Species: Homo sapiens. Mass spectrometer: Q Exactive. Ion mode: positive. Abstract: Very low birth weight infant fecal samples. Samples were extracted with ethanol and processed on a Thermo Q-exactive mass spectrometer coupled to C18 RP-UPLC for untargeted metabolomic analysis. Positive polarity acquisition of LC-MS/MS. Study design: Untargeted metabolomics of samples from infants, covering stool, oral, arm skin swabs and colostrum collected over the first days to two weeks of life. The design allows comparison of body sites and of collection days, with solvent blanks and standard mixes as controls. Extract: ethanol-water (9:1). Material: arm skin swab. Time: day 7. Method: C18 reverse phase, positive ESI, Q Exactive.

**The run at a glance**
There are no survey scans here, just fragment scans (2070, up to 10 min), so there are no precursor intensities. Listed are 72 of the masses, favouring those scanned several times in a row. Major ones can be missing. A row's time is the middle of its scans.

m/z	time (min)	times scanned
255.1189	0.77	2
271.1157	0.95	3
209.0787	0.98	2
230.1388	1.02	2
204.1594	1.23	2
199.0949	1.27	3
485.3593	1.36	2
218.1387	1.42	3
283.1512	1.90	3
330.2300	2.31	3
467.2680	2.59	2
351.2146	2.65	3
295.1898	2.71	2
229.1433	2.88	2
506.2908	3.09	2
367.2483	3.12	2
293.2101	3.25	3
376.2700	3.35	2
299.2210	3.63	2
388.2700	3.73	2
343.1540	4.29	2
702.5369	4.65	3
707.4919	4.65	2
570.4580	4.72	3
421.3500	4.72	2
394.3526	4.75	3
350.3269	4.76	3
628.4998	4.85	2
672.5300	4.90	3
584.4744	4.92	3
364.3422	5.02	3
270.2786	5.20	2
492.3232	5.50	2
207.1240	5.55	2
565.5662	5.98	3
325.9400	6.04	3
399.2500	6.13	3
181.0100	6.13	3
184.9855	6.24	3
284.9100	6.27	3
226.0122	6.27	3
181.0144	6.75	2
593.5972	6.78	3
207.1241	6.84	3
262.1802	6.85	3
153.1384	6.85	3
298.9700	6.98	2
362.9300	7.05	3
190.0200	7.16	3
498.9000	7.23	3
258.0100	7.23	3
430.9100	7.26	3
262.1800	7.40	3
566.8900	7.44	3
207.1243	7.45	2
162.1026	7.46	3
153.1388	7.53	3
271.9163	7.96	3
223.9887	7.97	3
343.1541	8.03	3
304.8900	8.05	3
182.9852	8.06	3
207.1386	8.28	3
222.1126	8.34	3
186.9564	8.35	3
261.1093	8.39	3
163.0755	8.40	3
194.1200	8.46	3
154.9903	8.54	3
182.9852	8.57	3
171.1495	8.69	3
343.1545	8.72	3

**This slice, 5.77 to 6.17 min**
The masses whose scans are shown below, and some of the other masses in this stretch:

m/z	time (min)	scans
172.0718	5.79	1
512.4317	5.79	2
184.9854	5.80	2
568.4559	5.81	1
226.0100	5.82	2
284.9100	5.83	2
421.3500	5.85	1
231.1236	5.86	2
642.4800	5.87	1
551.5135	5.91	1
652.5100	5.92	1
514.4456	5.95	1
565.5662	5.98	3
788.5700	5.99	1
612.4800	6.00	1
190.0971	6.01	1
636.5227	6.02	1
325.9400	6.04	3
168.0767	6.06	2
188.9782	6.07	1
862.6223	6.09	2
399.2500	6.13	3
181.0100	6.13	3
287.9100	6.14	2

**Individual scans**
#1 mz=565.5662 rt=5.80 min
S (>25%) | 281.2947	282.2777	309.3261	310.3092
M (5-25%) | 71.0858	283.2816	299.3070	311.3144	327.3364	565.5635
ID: Likely N-[2-(hexadecanoylamino)ethyl]octadecanamide, CCCCCCCCCCCCCCCCCC(=O)NCCNC(=O)CCCCCCCCCCCCCCC or a close isomer (C36H72N2O2, [M+H]+). Estimated probability 0.73. Likely class: Fatty Acyls.
Assigned peaks: 71.0858 = C5H11+; 281.2947 = C18H37N2+; 282.2777 = C18H36NO+; 299.3070 = C18H39N2O+; 309.3261 = C20H41N2+; 310.3092 = C20H40NO+; 327.3364 = C20H43N2O+; 565.5635 = precursor

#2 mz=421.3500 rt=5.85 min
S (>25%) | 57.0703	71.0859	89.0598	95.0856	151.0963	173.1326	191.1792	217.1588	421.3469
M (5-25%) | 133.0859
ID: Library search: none. Candidate ion formulas, none certain: C23H49O6+, score 0.64. If right, neutral C23H48O6, [M+H]+. Under C23H49O6+: fragments: 217.1588 C15H21O+, 191.1792 C14H23+, 173.1326 C13H17+, 151.0963 C6H15O4+, 95.0856 C7H11+, 71.0859 C5H11+, 57.0703 C4H9+.

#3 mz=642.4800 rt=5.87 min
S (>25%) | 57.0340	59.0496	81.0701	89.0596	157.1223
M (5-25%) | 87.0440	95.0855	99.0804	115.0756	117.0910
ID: Best ion formula, uncertain: C32H68NO11+. Another ion of the same compound would help confirm this. Estimated probability 0.54.
Assigned peaks: 57.0340 = C3H5O+; 59.0496 = C3H7O+; 81.0701 = C6H9+; 87.0440 = C4H7O2+; 89.0596 = C4H9O2+; 95.0855 = C7H11+; 99.0804 = C6H11O+; 115.0756 = C6H11O2+; 117.0910 = C6H13O2+; 157.1223 = C9H17O2+

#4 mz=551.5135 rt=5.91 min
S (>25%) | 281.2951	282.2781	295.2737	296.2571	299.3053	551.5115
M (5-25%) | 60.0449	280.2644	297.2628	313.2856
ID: Best ion formula, uncertain: C34H67N2O3+. Estimated probability 0.84.
Assigned peaks: 60.0449 = C2H6NO+; 280.2644 = C18H34NO+; 281.2951 = C18H37N2+; 282.2781 = C18H36NO+; 295.2737 = C18H35N2O+; 296.2571 = C18H34NO2+; 299.3053 = C18H39N2O+; 313.2856 = C18H37N2O2+; 551.5115 = precursor

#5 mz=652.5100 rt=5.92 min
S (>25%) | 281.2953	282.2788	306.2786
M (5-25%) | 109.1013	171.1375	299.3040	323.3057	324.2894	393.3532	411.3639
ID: Best ion formula, uncertain: C38H70NO7+. This scan alone may not settle the call. Estimated probability 0.51.
Assigned peaks: 109.1013 = C8H13+; 171.1375 = C10H19O2+; 282.2788 = C18H36NO+; 306.2786 = C20H36NO+; 324.2894 = C20H38NO2+

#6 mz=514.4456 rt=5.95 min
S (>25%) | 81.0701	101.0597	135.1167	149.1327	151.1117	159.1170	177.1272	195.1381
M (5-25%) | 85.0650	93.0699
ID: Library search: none. Candidate ion formulas, none certain: C30H60NO5+, score 0.79. Under C30H60NO5+: fragments: 195.1381 C12H19O2+, 177.1272 C12H17O+, 159.1170 C12H15+, 151.1117 C10H15O+, 149.1327 C11H17+, 135.1167 C10H15+, 101.0597 C5H9O2+, 93.0699 C7H9+, 85.0650 C5H9O+, 81.0701 C6H9+.

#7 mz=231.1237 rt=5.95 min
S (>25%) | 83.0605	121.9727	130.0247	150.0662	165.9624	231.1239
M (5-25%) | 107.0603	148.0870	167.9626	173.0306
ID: Ion formula C12H15N4O+; adduct and structure open. This scan alone may not settle the call.

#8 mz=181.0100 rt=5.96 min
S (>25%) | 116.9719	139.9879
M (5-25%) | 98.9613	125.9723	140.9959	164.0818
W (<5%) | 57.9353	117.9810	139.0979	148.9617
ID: Reads as inorganic or metal-containing ion. This scan alone may not settle the call. Estimated probability 0.78.

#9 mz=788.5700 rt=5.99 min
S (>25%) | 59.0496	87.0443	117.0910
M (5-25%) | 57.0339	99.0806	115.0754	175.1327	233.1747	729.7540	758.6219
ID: Best ion formula, uncertain: C39H82NO14+. Estimated probability 0.66.
Assigned peaks: 57.0339 = C3H5O+; 59.0496 = C3H7O+; 87.0443 = C4H7O2+; 99.0806 = C6H11O+; 115.0754 = C6H11O2+; 117.0910 = C6H13O2+; 175.1327 = C9H19O3+; 233.1747 = C12H25O4+

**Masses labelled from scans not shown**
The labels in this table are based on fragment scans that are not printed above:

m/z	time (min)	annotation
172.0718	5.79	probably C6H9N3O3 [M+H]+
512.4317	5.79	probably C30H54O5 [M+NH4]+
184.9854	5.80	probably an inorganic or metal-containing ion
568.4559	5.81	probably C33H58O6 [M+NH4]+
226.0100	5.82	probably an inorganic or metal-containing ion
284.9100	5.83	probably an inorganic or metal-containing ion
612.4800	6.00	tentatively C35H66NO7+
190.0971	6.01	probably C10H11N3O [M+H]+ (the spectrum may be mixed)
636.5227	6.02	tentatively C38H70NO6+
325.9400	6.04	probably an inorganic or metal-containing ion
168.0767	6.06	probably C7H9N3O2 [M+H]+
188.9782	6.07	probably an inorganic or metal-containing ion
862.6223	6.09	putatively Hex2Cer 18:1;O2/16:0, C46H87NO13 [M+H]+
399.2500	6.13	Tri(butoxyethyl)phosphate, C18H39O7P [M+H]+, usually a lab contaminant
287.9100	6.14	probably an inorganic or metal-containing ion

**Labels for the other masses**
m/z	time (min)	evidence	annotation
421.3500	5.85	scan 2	unknown
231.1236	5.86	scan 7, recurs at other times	probably C12H15N4O+ (perhaps background, or a peak's tail)
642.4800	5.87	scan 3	tentatively C32H68NO11+
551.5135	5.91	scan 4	tentatively C34H67N2O3+
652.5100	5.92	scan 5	tentatively C38H70NO7+
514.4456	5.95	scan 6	unknown
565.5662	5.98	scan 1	likely N-[2-(hexadecanoylamino)ethyl]octadecanamide or an isomer, C36H72N2O2 [M+H]+, usually a lab contaminant
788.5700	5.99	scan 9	tentatively C39H82NO14+
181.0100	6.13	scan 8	probably an inorganic or metal-containing ion